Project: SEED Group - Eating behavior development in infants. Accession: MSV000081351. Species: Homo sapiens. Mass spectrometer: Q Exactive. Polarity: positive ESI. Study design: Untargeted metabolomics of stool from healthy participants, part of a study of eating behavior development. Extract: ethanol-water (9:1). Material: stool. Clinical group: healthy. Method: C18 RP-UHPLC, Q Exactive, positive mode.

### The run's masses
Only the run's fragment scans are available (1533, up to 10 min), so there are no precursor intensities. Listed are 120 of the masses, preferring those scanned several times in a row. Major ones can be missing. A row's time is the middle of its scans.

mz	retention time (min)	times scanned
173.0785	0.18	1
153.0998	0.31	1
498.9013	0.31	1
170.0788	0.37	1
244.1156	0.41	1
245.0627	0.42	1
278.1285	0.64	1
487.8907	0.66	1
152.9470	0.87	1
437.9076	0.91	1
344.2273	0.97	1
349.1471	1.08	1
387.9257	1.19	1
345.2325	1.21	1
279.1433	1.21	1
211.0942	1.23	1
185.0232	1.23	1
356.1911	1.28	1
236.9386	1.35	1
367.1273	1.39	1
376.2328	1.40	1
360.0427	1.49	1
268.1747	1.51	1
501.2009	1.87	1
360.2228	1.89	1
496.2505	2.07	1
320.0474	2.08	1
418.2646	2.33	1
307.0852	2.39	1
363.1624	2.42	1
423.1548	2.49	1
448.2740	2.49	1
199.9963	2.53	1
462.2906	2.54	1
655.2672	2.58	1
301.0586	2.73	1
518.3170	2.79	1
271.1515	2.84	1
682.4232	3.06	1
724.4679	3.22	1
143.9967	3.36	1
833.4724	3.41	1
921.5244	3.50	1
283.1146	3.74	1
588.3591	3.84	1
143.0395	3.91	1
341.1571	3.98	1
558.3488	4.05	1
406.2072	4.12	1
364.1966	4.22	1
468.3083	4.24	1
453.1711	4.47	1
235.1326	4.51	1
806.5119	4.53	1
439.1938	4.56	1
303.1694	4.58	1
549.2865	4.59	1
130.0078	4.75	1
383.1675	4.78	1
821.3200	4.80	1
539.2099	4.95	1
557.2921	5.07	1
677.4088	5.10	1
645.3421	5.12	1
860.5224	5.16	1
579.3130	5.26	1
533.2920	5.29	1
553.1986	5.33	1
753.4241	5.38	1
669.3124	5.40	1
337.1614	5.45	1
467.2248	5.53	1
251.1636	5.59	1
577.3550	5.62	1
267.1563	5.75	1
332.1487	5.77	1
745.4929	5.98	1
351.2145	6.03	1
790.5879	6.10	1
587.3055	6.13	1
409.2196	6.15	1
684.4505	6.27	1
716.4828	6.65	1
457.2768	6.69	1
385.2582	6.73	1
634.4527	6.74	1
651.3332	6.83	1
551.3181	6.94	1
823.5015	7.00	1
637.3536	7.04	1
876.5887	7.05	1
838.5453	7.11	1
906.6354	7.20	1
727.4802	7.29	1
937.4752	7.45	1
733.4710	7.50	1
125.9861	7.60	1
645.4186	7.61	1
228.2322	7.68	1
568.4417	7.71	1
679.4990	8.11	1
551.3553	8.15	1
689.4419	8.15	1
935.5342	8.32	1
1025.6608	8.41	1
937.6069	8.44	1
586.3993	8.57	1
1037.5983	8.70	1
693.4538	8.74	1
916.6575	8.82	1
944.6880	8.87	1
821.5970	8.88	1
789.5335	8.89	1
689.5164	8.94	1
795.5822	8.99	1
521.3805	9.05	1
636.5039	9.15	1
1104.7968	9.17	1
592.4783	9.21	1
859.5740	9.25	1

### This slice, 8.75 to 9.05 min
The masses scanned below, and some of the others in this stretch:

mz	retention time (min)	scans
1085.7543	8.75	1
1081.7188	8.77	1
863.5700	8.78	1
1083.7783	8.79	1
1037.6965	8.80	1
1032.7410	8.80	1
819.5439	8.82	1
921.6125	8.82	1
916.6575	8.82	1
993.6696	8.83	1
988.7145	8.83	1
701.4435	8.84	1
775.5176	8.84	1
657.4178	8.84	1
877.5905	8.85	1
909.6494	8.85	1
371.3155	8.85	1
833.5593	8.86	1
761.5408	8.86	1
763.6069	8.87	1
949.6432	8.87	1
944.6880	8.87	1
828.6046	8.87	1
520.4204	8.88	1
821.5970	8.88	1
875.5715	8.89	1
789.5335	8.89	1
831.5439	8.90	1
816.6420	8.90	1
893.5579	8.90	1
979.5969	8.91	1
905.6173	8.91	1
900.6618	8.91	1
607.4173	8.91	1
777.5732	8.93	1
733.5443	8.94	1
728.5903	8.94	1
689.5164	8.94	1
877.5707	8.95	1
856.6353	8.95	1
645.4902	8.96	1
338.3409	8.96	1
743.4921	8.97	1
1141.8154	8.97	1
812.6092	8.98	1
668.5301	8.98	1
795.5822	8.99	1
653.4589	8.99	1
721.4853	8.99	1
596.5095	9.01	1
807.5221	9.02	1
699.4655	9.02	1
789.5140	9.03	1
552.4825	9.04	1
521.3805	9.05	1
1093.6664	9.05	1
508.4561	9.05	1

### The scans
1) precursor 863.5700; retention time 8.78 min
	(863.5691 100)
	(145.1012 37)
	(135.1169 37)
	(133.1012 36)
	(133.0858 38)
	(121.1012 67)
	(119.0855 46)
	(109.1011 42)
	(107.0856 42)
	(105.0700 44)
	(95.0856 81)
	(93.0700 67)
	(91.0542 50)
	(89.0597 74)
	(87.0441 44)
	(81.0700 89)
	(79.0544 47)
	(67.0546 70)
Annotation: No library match. No confident formula. Low-mass fragments fit 145.1012 C11H13+, 135.1169 C10H15+, 121.1012 C9H13+, 119.0855 C9H11+, 109.1011 C8H13+, 107.0856 C8H11+, 105.0700 C8H9+, 95.0856 C7H11+, 93.0700 C7H9+, 91.0542 C7H7+, 89.0597 C4H9O2+, 87.0441 C4H7O2+, 81.0700 C6H9+, 79.0544 C6H7+, 67.0546 C5H7+. Possible markers: 91.0542 (benzyl or tropylium), 89.0597 (polyethylene glycol unit).

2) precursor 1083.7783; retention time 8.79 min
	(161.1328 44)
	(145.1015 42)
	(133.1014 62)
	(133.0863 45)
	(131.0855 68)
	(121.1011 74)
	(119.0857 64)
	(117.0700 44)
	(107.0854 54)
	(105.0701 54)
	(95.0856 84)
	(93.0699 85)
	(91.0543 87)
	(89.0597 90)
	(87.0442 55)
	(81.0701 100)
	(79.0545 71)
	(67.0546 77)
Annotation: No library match. No confident formula. Low-mass fragments fit 161.1328 C12H17+, 145.1015 C11H13+, 131.0855 C10H11+, 121.1011 C9H13+, 119.0857 C9H11+, 117.0700 C9H9+, 107.0854 C8H11+, 105.0701 C8H9+, 95.0856 C7H11+, 93.0699 C7H9+, 91.0543 C7H7+, 89.0597 C4H9O2+, 87.0442 C4H7O2+, 81.0701 C6H9+, 79.0545 C6H7+, 67.0546 C5H7+. Possible markers: 91.0543 (benzyl or tropylium), 89.0597 (polyethylene glycol unit).

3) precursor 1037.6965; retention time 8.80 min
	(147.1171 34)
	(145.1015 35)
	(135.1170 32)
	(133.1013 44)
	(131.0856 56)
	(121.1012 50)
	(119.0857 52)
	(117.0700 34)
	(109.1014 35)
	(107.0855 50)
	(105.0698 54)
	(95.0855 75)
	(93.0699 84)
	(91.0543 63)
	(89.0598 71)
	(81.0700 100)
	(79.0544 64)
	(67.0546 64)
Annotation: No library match. No confident formula. Low-mass fragments fit 147.1171 C11H15+, 145.1015 C11H13+, 135.1170 C10H15+, 131.0856 C10H11+, 121.1012 C9H13+, 119.0857 C9H11+, 117.0700 C9H9+, 109.1014 C8H13+, 107.0855 C8H11+, 105.0698 C8H9+, 95.0855 C7H11+, 93.0699 C7H9+, 91.0543 C7H7+, 89.0598 C4H9O2+, 81.0700 C6H9+, 79.0544 C6H7+, 67.0546 C5H7+. Possible markers: 91.0543 (benzyl or tropylium), 89.0598 (polyethylene glycol unit).

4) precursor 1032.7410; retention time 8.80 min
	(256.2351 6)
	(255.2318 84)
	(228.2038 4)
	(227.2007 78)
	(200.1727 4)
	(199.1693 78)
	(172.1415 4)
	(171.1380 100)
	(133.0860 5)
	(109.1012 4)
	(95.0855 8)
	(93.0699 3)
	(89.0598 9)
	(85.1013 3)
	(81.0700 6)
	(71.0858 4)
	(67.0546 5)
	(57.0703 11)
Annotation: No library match. No confident formula. Low-mass fragments fit 171.1380 C10H19O2+, 95.0855 C7H11+, 89.0598 C4H9O2+, 81.0700 C6H9+, 57.0703 C4H9+.

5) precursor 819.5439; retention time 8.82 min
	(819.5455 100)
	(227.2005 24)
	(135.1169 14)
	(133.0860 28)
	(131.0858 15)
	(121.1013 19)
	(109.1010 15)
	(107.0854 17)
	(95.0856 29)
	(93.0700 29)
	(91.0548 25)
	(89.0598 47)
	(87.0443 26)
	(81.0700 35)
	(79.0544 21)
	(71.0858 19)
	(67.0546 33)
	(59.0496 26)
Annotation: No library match. No confident formula. Low-mass fragments fit 135.1169 C10H15+, 131.0858 C10H11+, 121.1013 C9H13+, 109.1010 C8H13+, 107.0854 C8H11+, 95.0856 C7H11+, 93.0700 C7H9+, 91.0548 C7H7+, 89.0598 C4H9O2+, 87.0443 C4H7O2+, 81.0700 C6H9+, 79.0544 C6H7+, 71.0858 C5H11+, 67.0546 C5H7+, 59.0496 C3H7O+. Possible markers: 91.0548 (benzyl or tropylium), 89.0598 (polyethylene glycol unit).

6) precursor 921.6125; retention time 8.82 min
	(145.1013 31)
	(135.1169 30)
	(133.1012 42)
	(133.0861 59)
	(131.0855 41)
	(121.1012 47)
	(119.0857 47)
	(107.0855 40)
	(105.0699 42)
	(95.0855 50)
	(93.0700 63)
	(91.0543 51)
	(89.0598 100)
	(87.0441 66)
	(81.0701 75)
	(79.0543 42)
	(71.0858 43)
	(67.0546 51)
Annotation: Likely formula C46H90O16 ([M+Na]+, ion C46H90NaO16+). Another ion of the same compound would help confirm this.
Annotated peaks:
m/z 145.1013 C11H13+
m/z 135.1169 C10H15+
m/z 131.0855 C10H11+
m/z 121.1012 C9H13+
m/z 119.0857 C9H11+
m/z 107.0855 C8H11+
m/z 105.0699 C8H9+
m/z 95.0855 C7H11+
m/z 93.0700 C7H9+
m/z 91.0543 C7H7+
m/z 89.0598 C4H9O2+
m/z 87.0441 C4H7O2+
m/z 81.0701 C6H9+
m/z 79.0543 C6H7+
m/z 71.0858 C5H11+
m/z 67.0546 C5H7+

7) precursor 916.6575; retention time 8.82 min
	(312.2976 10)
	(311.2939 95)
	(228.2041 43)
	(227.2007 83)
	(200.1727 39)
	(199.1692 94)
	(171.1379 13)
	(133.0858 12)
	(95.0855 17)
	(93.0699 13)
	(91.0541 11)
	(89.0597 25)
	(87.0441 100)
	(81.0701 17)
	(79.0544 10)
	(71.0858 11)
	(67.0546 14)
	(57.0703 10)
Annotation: Appears at about the same time as scan 6, and the two masses fit one molecule, C46H90O16, as [M+Na]+ there and [M+NH4]+ here. The ion is then C46H94NO16+.
Annotated peaks:
m/z 311.2939 C20H39O2+
m/z 227.2007 C14H27O2+
m/z 199.1692 C12H23O2+
m/z 171.1379 C10H19O2+
m/z 95.0855 C7H11+
m/z 93.0699 C7H9+
m/z 91.0541 C7H7+
m/z 89.0597 C4H9O2+
m/z 87.0441 C4H7O2+
m/z 81.0701 C6H9+
m/z 79.0544 C6H7+
m/z 71.0858 C5H11+
m/z 67.0546 C5H7+
m/z 57.0703 C4H9+
Possible structures for C46H90O16 [M+NH4]+ (probability):
0.14 CCCCCCCCCCCCCCCCCC(=O)OCCOCCOCCOCCOCCOCCOCCOCCOCCOCCOCCOCCOCCOC(C)=O (in silico)
0.07 CCCCCCCCCCCCCCCCCC(=O)OCCOCCOCCOCCOCCOCCOCCOCCOCCOCCOCCOCCOCCC(=O)OC
0.79 something else

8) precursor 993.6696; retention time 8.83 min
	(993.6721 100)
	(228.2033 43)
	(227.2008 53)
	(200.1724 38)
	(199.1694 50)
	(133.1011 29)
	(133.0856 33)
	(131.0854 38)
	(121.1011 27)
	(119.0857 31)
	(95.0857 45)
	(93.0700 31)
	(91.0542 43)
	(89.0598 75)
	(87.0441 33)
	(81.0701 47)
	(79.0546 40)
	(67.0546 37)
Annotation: Likely formula C50H98O17 ([M+Na]+, ion C50H98NaO17+). Another ion of the same compound would help confirm this.
Annotated peaks:
m/z 993.6721 C50H98NaO17+ (precursor)
m/z 227.2008 C14H27O2+
m/z 199.1694 C12H23O2+
m/z 131.0854 C10H11+
m/z 121.1011 C9H13+
m/z 119.0857 C9H11+
m/z 95.0857 C7H11+
m/z 93.0700 C7H9+
m/z 91.0542 C7H7+
m/z 89.0598 C4H9O2+
m/z 87.0441 C4H7O2+
m/z 81.0701 C6H9+
m/z 79.0546 C6H7+
m/z 67.0546 C5H7+

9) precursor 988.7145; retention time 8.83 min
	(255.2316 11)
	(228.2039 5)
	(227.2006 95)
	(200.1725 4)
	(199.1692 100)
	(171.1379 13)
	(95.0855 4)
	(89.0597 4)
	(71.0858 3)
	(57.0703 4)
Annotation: Appears at about the same time as scan 8, and together they fit one molecule, C50H98O17, as [M+Na]+ there and [M+NH4]+ here. So this ion is probably C50H102NO17+.
Annotated peaks:
m/z 255.2316 C16H31O2+
m/z 227.2006 C14H27O2+
m/z 199.1692 C12H23O2+
m/z 171.1379 C10H19O2+
Possible structures for C50H98O17 [M+NH4]+ (probability):
0.16 CCCCCCCCCCCC(=O)OCCOCCOCCOCCOCCOCCOCCOCCOCCOCCOCCOCCOCCOCCOC(=O)CCCCCCCCC (in silico)
0.84 something else

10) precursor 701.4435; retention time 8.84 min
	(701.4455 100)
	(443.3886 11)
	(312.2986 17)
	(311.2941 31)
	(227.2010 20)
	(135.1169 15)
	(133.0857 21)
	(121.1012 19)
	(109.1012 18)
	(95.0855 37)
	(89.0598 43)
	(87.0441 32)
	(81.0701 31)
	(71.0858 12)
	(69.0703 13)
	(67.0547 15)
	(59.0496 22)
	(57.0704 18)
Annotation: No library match. Tentative formulas, best first: C32H65N2O14+, score 0.10. Low-mass fragments fit 135.1169 C10H15+, 121.1012 C9H13+, 109.1012 C8H13+, 95.0855 C7H11+, 89.0598 C4H9O2+, 87.0441 C4H7O2+, 81.0701 C6H9+, 71.0858 C5H11+, 69.0703 C5H9+, 67.0547 C5H7+, 59.0496 C3H7O+, 57.0704 C4H9+. Possible markers: 89.0598 (polyethylene glycol unit).

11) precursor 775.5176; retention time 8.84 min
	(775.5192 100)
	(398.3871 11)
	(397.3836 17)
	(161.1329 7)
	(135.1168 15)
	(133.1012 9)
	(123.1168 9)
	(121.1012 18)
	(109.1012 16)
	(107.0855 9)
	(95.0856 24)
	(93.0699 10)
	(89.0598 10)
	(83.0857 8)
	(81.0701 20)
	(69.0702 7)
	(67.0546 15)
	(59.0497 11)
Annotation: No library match. No confident formula. Low-mass fragments fit 161.1329 C12H17+, 135.1168 C10H15+, 123.1168 C9H15+, 121.1012 C9H13+, 109.1012 C8H13+, 107.0855 C8H11+, 95.0856 C7H11+, 93.0699 C7H9+, 89.0598 C4H9O2+, 83.0857 C6H11+, 81.0701 C6H9+, 69.0702 C5H9+, 67.0546 C5H7+, 59.0497 C3H7O+. Possible markers: 89.0598 (polyethylene glycol unit).

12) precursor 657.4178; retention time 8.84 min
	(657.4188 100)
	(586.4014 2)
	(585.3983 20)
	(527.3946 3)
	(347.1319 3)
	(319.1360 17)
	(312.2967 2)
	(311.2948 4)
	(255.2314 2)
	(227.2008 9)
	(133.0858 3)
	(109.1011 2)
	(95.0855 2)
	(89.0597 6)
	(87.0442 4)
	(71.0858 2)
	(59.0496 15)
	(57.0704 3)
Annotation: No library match. Tentative formulas, best first: C33H62NaO11+, score 0.14. Low-mass fragments fit 109.1011 C8H13+, 95.0855 C7H11+, 89.0597 C4H9O2+, 87.0442 C4H7O2+, 71.0858 C5H11+, 59.0496 C3H7O+, 57.0704 C4H9+. Possible markers: 89.0597 (polyethylene glycol unit).

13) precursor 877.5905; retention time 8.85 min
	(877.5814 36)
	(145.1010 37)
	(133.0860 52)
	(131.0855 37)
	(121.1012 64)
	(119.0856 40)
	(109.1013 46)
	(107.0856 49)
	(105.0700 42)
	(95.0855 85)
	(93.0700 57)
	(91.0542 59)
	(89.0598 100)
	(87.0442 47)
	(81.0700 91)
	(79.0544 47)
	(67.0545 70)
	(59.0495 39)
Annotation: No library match. No confident formula. Low-mass fragments fit 145.1010 C11H13+, 131.0855 C10H11+, 121.1012 C9H13+, 119.0856 C9H11+, 109.1013 C8H13+, 107.0856 C8H11+, 105.0700 C8H9+, 95.0855 C7H11+, 93.0700 C7H9+, 91.0542 C7H7+, 89.0598 C4H9O2+, 87.0442 C4H7O2+, 81.0700 C6H9+, 79.0544 C6H7+, 67.0545 C5H7+, 59.0495 C3H7O+. Possible markers: 91.0542 (benzyl or tropylium), 89.0598 (polyethylene glycol unit).

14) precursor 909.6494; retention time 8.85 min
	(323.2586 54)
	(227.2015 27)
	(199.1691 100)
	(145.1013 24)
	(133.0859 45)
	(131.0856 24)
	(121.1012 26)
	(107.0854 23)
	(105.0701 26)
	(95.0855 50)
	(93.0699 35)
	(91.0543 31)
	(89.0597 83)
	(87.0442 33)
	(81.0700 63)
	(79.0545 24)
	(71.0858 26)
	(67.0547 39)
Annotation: Likely formula C46H94O15 ([M+Na]+, ion C46H94NaO15+). Class: Organooxygen compounds. Another ion of the same compound would help confirm this.
Annotated peaks:
m/z 323.2586 C20H35O3+
m/z 227.2015 C14H27O2+
m/z 199.1691 C12H23O2+
m/z 145.1013 C11H13+
m/z 131.0856 C10H11+
m/z 121.1012 C9H13+
m/z 107.0854 C8H11+
m/z 105.0701 C8H9+
m/z 95.0855 C7H11+
m/z 93.0699 C7H9+
m/z 91.0543 C7H7+
m/z 89.0597 C4H9O2+
m/z 87.0442 C4H7O2+
m/z 81.0700 C6H9+
m/z 79.0545 C6H7+
m/z 71.0858 C5H11+
m/z 67.0547 C5H7+

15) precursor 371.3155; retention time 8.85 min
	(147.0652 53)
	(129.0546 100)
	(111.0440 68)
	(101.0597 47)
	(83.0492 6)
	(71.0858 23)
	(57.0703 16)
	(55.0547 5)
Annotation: [M+H]+ of Di(2-ethylhexyl) adipate (C22H42O4); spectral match. CCCCC(CC)COC(=O)CCCCC(=O)OCC(CC)CCCC Isomers are not excluded. Belongs to Lipids and lipid-like molecules / Fatty Acyls.
Annotated peaks:
m/z 147.0652 C6H11O4+
m/z 129.0546 C6H9O3+
m/z 111.0440 C6H7O2+
m/z 101.0597 C5H9O2+
m/z 83.0492 C5H7O+
m/z 71.0858 C5H11+
m/z 57.0703 C4H9+ from *CCCC
m/z 55.0547 C4H7+

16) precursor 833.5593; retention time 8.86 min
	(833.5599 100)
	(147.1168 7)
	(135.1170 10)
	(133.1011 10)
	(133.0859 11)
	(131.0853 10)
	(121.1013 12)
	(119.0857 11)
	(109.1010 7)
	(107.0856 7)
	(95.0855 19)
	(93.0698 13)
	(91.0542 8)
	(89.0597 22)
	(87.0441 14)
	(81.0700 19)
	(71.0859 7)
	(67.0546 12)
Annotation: Tentatively CCCCCCCCCCCCCCCCCC(=O)OCCOCCOCCOCCOCCOCCOCCOCCOCCOCCOCCOC(C)=O or a related isomer (C42H82O14, [M+Na]+). Another ion of the same compound would help confirm this.
Annotated peaks:
m/z 833.5599 C42H82NaO14+ (precursor)
m/z 147.1168 C11H15+
m/z 135.1170 C10H15+
m/z 131.0853 C10H11+
m/z 121.1013 C9H13+
m/z 119.0857 C9H11+
m/z 109.1010 C8H13+
m/z 107.0856 C8H11+
m/z 95.0855 C7H11+
m/z 93.0698 C7H9+
m/z 91.0542 C7H7+
m/z 89.0597 C4H9O2+
m/z 87.0441 C4H7O2+
m/z 81.0700 C6H9+
m/z 71.0859 C5H11+
m/z 67.0546 C5H7+

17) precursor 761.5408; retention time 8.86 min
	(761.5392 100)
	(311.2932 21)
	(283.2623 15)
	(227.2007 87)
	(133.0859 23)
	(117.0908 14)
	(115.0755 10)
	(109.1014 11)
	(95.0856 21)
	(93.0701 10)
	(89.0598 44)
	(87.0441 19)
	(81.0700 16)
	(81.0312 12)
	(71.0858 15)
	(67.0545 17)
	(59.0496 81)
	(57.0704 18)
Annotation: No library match. No confident formula. Low-mass fragments fit 117.0908 C6H13O2+, 115.0755 C6H11O2+, 109.1014 C8H13+, 95.0856 C7H11+, 93.0701 C7H9+, 89.0598 C4H9O2+, 87.0441 C4H7O2+, 81.0700 C6H9+, 71.0858 C5H11+, 67.0545 C5H7+, 59.0496 C3H7O+, 57.0704 C4H9+. Possible markers: 89.0598 (polyethylene glycol unit).

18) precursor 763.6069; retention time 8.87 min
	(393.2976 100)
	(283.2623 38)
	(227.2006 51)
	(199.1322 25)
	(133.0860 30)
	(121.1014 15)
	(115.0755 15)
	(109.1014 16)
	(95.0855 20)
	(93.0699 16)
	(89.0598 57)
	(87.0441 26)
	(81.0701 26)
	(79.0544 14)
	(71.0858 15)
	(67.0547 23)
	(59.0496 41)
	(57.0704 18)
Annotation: Comes out with scan 15, and the two masses fit one molecule, C22H42O4, as [M+H]+ there and [2M+Na]+ here. The ion is then C44H84NaO8+.
Annotated peaks:
m/z 393.2976 C22H42NaO4+
m/z 283.2623 C18H35O2+
m/z 227.2006 C14H27O2+
m/z 199.1322 C11H19O3+
m/z 121.1014 C9H13+
m/z 115.0755 C6H11O2+
m/z 109.1014 C8H13+
m/z 95.0855 C7H11+
m/z 93.0699 C7H9+
m/z 87.0441 C4H7O2+
m/z 81.0701 C6H9+
m/z 79.0544 C6H7+
m/z 71.0858 C5H11+
m/z 67.0547 C5H7+
m/z 59.0496 C3H7O+
m/z 57.0704 C4H9+

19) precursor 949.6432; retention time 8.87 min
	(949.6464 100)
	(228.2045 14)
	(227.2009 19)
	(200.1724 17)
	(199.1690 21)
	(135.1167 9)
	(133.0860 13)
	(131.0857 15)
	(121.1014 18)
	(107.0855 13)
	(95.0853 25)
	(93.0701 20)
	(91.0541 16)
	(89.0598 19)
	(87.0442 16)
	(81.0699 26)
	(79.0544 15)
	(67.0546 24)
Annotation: Likely formula C48H94O16 ([M+Na]+, ion C48H94NaO16+). Another ion of the same compound would help confirm this.
Annotated peaks:
m/z 949.6464 C48H94NaO16+ (precursor)
m/z 227.2009 C14H27O2+
m/z 199.1690 C12H23O2+
m/z 135.1167 C10H15+
m/z 131.0857 C10H11+
m/z 121.1014 C9H13+
m/z 107.0855 C8H11+
m/z 95.0853 C7H11+
m/z 93.0701 C7H9+
m/z 91.0541 C7H7+
m/z 89.0598 C4H9O2+
m/z 87.0442 C4H7O2+
m/z 81.0699 C6H9+
m/z 79.0544 C6H7+
m/z 67.0546 C5H7+

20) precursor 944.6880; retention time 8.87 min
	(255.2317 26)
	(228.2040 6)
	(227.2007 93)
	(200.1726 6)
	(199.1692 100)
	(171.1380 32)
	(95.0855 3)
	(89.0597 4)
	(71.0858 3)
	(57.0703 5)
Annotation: Elutes with scan 19, and together they fit one molecule, C48H94O16, as [M+Na]+ there and [M+NH4]+ here. That would make the ion C48H98NO16+.
Annotated peaks:
m/z 255.2317 C16H31O2+
m/z 227.2007 C14H27O2+
m/z 199.1692 C12H23O2+
m/z 171.1380 C10H19O2+
m/z 89.0597 C4H9O2+
m/z 57.0703 C4H9+
Possible structures for C48H94O16 [M+NH4]+ (probability):
0.11 CCCCCCCCCCCCCC(=O)OCCOCCOCCOCCOCCOCCOCCOCCOCCOCCOCCOCCOCCOC(=O)CCCCCCC (in silico)
0.10 CCCCCCCCCCCC(=O)OCCOCCOCCOCCOCCOCCOCCOCCOCCOCCOCCOCCOCCOC(=O)CCCCCCCCC (in silico)
0.79 something else

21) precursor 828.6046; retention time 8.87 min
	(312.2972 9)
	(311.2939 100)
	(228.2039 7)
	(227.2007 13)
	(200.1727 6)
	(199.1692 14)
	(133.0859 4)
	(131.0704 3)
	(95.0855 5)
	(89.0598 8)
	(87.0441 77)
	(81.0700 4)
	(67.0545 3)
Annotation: Appears at about the same time as scan 16, and together they fit one molecule, C42H82O14, as [M+Na]+ there and [M+NH4]+ here. Tentatively CCCCCCCCCCCCCCCCCC(=O)OCCOCCOCCOCCOCCOCCOCCOCCOCCOCCOCCOC(C)=O or a related isomer (C42H82O14, [M+NH4]+).
Annotated peaks:
m/z 311.2939 C20H39O2+
m/z 227.2007 C14H27O2+
m/z 199.1692 C12H23O2+
m/z 95.0855 C7H11+
m/z 89.0598 C4H9O2+
m/z 87.0441 C4H7O2+
m/z 81.0700 C6H9+

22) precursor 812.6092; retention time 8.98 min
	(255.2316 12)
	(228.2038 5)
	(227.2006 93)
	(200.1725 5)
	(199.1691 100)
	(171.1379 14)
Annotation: Likely CCCCCCCCCCCC(=O)OCCOCCOCCOCCOCCOCCOCCOCCOCCOCCOC(=O)CCCCCCCCC or a close isomer (C42H82O13, [M+NH4]+). Class: Glycerolipids.
Annotated peaks:
m/z 255.2316 C16H31O2+
m/z 227.2006 C14H27O2+
m/z 199.1691 C12H23O2+
m/z 171.1379 C10H19O2+

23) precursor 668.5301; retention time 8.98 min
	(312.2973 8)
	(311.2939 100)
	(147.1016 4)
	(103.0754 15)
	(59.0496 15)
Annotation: Likely CCCCCCCCCCCCCCCCCC(=O)OCCOCCOCCOCCOCCOCCOCCOCCOC or a close isomer (C35H70O10, [M+NH4]+).
Annotated peaks:
m/z 311.2939 C20H39O2+
m/z 103.0754 C5H11O2+
m/z 59.0496 C3H7O+

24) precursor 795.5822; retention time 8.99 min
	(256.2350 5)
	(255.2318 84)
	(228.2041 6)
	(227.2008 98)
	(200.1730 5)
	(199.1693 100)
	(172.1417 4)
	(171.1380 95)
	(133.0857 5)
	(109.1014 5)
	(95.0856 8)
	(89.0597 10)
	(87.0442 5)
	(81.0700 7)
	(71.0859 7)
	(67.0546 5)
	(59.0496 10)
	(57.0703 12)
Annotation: Comes out with scan 22, and the two masses fit one molecule, C42H82O13, as [M+NH4]+ there and [M+H]+ here. Tentatively CCCCCCCCCCCC(=O)OCCOCCOCCOCCOCCOCCOCCOCCOCCOCCOC(=O)CCCCCCCCC or a related isomer (C42H82O13, [M+H]+).
Annotated peaks:
m/z 255.2318 C16H31O2+
m/z 227.2008 C14H27O2+
m/z 199.1693 C12H23O2+
m/z 171.1380 C10H19O2+
m/z 109.1014 C8H13+
m/z 95.0856 C7H11+
m/z 89.0597 C4H9O2+
m/z 87.0442 C4H7O2+
m/z 81.0700 C6H9+
m/z 71.0859 C5H11+
m/z 67.0546 C5H7+
m/z 59.0496 C3H7O+
m/z 57.0703 C4H9+

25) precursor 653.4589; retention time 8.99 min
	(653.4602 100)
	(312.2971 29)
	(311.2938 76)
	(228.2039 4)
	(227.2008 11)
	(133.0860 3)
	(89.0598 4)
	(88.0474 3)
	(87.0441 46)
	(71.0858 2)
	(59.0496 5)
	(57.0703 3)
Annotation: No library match. No confident formula. Low-mass fragments fit 89.0598 C4H9O2+, 87.0441 C4H7O2+, 59.0496 C3H7O+.

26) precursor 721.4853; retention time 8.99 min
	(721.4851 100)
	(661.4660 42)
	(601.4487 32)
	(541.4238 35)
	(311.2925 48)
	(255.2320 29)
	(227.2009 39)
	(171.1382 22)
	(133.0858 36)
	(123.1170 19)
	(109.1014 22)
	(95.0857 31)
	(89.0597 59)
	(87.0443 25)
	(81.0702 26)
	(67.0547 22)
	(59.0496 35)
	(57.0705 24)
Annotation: Tentative composition C39H70NaO10+. The call may need more than this one scan.
Annotated peaks:
m/z 721.4851 C39H70NaO10+ (precursor)
m/z 661.4660 C37H66NaO8+
m/z 541.4238 C33H58NaO4+
m/z 255.2320 C16H31O2+
m/z 227.2009 C14H27O2+
m/z 171.1382 C10H19O2+
m/z 123.1170 C9H15+
m/z 109.1014 C8H13+
m/z 95.0857 C7H11+
m/z 87.0443 C4H7O2+
m/z 81.0702 C6H9+
m/z 67.0547 C5H7+
m/z 59.0496 C3H7O+
m/z 57.0705 C4H9+

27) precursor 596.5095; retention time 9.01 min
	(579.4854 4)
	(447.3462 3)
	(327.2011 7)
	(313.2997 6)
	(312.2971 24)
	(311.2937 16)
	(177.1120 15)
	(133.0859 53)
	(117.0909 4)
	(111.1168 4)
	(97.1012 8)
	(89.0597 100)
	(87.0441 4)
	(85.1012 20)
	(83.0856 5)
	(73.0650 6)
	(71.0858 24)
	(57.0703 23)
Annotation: Tentatively CCCCCCCCCCCCCCCCCCOCCOCCOCCOCCOCCOCCOCCO or a related isomer (C32H66O8, [M+NH4]+). Class: Organooxygen compounds.
Annotated peaks:
m/z 579.4854 C32H67O8+
m/z 327.2011 C14H31O8+
m/z 311.2937 C20H39O2+
m/z 117.0909 C6H13O2+
m/z 111.1168 C8H15+
m/z 97.1012 C7H13+
m/z 85.1012 C6H13+
m/z 83.0856 C6H11+
m/z 73.0650 C4H9O+
m/z 71.0858 C5H11+
m/z 57.0703 C4H9+

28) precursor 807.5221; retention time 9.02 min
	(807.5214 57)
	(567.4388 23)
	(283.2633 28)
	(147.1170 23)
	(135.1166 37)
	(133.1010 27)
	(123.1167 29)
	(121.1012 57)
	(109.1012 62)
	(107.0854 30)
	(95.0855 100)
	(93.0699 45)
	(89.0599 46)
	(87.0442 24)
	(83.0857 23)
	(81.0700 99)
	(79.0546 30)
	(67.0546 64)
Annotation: Tentative composition C43H76NaO12+.
Annotated peaks:
m/z 807.5214 C43H76NaO12+ (precursor)
m/z 567.4388 C35H60NaO4+
m/z 283.2633 C18H35O2+
m/z 147.1170 C11H15+
m/z 135.1166 C10H15+
m/z 123.1167 C9H15+
m/z 121.1012 C9H13+
m/z 109.1012 C8H13+
m/z 107.0854 C8H11+
m/z 95.0855 C7H11+
m/z 93.0699 C7H9+
m/z 87.0442 C4H7O2+
m/z 83.0857 C6H11+
m/z 81.0700 C6H9+
m/z 79.0546 C6H7+
m/z 67.0546 C5H7+

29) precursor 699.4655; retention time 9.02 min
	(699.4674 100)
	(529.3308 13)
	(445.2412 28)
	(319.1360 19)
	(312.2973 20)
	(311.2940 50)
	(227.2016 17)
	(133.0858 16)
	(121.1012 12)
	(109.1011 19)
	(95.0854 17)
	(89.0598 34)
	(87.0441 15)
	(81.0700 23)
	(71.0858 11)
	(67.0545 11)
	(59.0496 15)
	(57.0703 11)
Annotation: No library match. No confident formula. Low-mass fragments fit 121.1012 C9H13+, 109.1011 C8H13+, 95.0854 C7H11+, 89.0598 C4H9O2+, 87.0441 C4H7O2+, 81.0700 C6H9+, 71.0858 C5H11+, 67.0545 C5H7+, 59.0496 C3H7O+, 57.0703 C4H9+. Possible markers: 89.0598 (polyethylene glycol unit).

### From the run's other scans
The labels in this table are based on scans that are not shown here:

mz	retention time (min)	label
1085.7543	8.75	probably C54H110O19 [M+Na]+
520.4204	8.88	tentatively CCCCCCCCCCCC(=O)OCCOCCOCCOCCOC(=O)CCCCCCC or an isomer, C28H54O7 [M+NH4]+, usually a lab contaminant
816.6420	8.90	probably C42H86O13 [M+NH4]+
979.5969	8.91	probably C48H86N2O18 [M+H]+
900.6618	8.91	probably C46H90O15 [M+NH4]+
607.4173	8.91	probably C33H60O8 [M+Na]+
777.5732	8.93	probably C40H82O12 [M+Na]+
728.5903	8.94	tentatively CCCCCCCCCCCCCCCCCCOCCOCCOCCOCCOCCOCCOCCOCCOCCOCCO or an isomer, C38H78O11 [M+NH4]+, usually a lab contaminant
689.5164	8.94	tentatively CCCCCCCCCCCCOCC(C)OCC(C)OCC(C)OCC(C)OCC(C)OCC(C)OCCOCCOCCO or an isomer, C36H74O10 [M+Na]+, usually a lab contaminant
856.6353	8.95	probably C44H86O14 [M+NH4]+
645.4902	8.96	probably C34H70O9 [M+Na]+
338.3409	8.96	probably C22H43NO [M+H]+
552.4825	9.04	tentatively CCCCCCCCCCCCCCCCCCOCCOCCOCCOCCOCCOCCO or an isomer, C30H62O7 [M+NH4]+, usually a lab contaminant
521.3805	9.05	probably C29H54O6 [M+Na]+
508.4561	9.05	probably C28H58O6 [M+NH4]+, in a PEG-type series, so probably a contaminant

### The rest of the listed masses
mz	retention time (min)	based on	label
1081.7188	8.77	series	probably a PEG-type polymer or detergent, one of a series with steps of C2H4O
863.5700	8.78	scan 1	not assigned
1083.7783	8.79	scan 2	not assigned
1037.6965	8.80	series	probably a PEG-type polymer or detergent, one of a series with steps of C2H4O
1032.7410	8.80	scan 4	not assigned
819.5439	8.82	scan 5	not assigned
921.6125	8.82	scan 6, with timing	probably [M+Na]+ of the molecule that gives 916.6575 (C46H90O16)
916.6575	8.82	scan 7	probably C46H90O16 [M+NH4]+
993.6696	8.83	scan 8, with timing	probably [M+Na]+ of the molecule that gives 988.7145 (C50H98O17)
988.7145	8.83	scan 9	probably C50H98O17 [M+NH4]+
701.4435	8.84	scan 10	not assigned
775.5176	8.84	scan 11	not assigned
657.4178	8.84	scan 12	not assigned
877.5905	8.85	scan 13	not assigned
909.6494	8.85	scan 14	probably C46H94O15 [M+Na]+
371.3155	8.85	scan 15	putatively Di(2-ethylhexyl) adipate, C22H42O4 [M+H]+, usually a lab contaminant
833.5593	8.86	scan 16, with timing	probably [M+Na]+ of the molecule that gives 828.6046 (C42H82O14), usually a lab contaminant
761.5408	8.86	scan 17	not assigned
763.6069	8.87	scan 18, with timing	probably [2M+Na]+ of the molecule that gives 371.3155 (putatively Di(2-ethylhexyl) adipate), usually a lab contaminant
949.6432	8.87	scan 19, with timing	probably [M+Na]+ of the molecule that gives 944.6880 (C48H94O16)
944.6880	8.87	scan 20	probably C48H94O16 [M+NH4]+
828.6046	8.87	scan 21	tentatively CCCCCCCCCCCCCCCCCC(=O)OCCOCCOCCOCCOCCOCCOCCOCCOCCOCCOCCOC(C)=O or an isomer, C42H82O14 [M+NH4]+, usually a lab contaminant
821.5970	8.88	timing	probably [M+Na]+ of the molecule that gives 816.6420 (C42H86O13)
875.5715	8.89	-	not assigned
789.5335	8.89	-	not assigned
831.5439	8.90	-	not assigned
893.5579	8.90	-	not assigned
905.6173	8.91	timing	probably [M+Na]+ of the molecule that gives 900.6618 (C46H90O15)
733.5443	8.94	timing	probably [M+Na]+ of the molecule that gives 728.5903 (C38H78O11), usually a lab contaminant
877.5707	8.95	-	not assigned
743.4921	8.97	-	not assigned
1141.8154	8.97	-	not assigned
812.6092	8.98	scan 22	likely CCCCCCCCCCCC(=O)OCCOCCOCCOCCOCCOCCOCCOCCOCCOCCOC(=O)CCCCCCCCC or an isomer, C42H82O13 [M+NH4]+, usually a lab contaminant
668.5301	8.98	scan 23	likely CCCCCCCCCCCCCCCCCC(=O)OCCOCCOCCOCCOCCOCCOCCOCCOC or an isomer, C35H70O10 [M+NH4]+, usually a lab contaminant
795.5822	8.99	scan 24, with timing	probably [M+H]+ of the molecule that gives 812.6092 (C42H82O13), usually a lab contaminant
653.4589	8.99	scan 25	not assigned
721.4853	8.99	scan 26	tentatively C39H70NaO10+
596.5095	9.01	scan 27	tentatively CCCCCCCCCCCCCCCCCCOCCOCCOCCOCCOCCOCCOCCO or an isomer, C32H66O8 [M+NH4]+, usually a lab contaminant
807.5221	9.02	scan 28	tentatively C43H76NaO12+
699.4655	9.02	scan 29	not assigned
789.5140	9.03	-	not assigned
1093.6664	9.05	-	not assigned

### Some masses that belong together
- At 8.82 min, 2 masses probably come from one molecule, C46H90O16: 916.6575 [M+NH4]+ and 921.6125 [M+Na]+.
- At 8.83 min, 2 masses probably come from one molecule, C50H98O17: 988.7145 [M+NH4]+ and 993.6696 [M+Na]+.
- At 8.85 min, 2 masses probably come from one molecule, putatively Di(2-ethylhexyl) adipate (C22H42O4), usually a lab contaminant: 371.3155 [M+H]+ and 763.6069 [2M+Na]+.
- At 8.87 min, 2 masses probably come from one molecule, C48H94O16: 944.6880 [M+NH4]+ and 949.6432 [M+Na]+.
- At 8.87 min, 2 masses probably come from one molecule, tentatively CCCCCCCCCCCCCCCCCC(=O)OCCOCCOCCOCCOCCOCCOCCOCCOCCOCCOCCOC(C)=O or an isomer (C42H82O14), usually a lab contaminant: 828.6046 [M+NH4]+ and 833.5593 [M+Na]+.
- At 8.90 min, 2 masses probably come from one molecule, C42H86O13: 816.6420 [M+NH4]+ and 821.5970 [M+Na]+.
- At 8.91 min, 2 masses probably come from one molecule, C46H90O15: 900.6618 [M+NH4]+ and 905.6173 [M+Na]+.
- At 8.94 min, 2 masses probably come from one molecule, tentatively CCCCCCCCCCCCCCCCCCOCCOCCOCCOCCOCCOCCOCCOCCOCCOCCO or an isomer (C38H78O11), usually a lab contaminant: 728.5903 [M+NH4]+ and 733.5443 [M+Na]+.
- At 8.98 min, 2 masses probably come from one molecule, likely CCCCCCCCCCCC(=O)OCCOCCOCCOCCOCCOCCOCCOCCOCCOCCOC(=O)CCCCCCCCC or an isomer (C42H82O13), usually a lab contaminant: 812.6092 [M+NH4]+ and 795.5822 [M+H]+.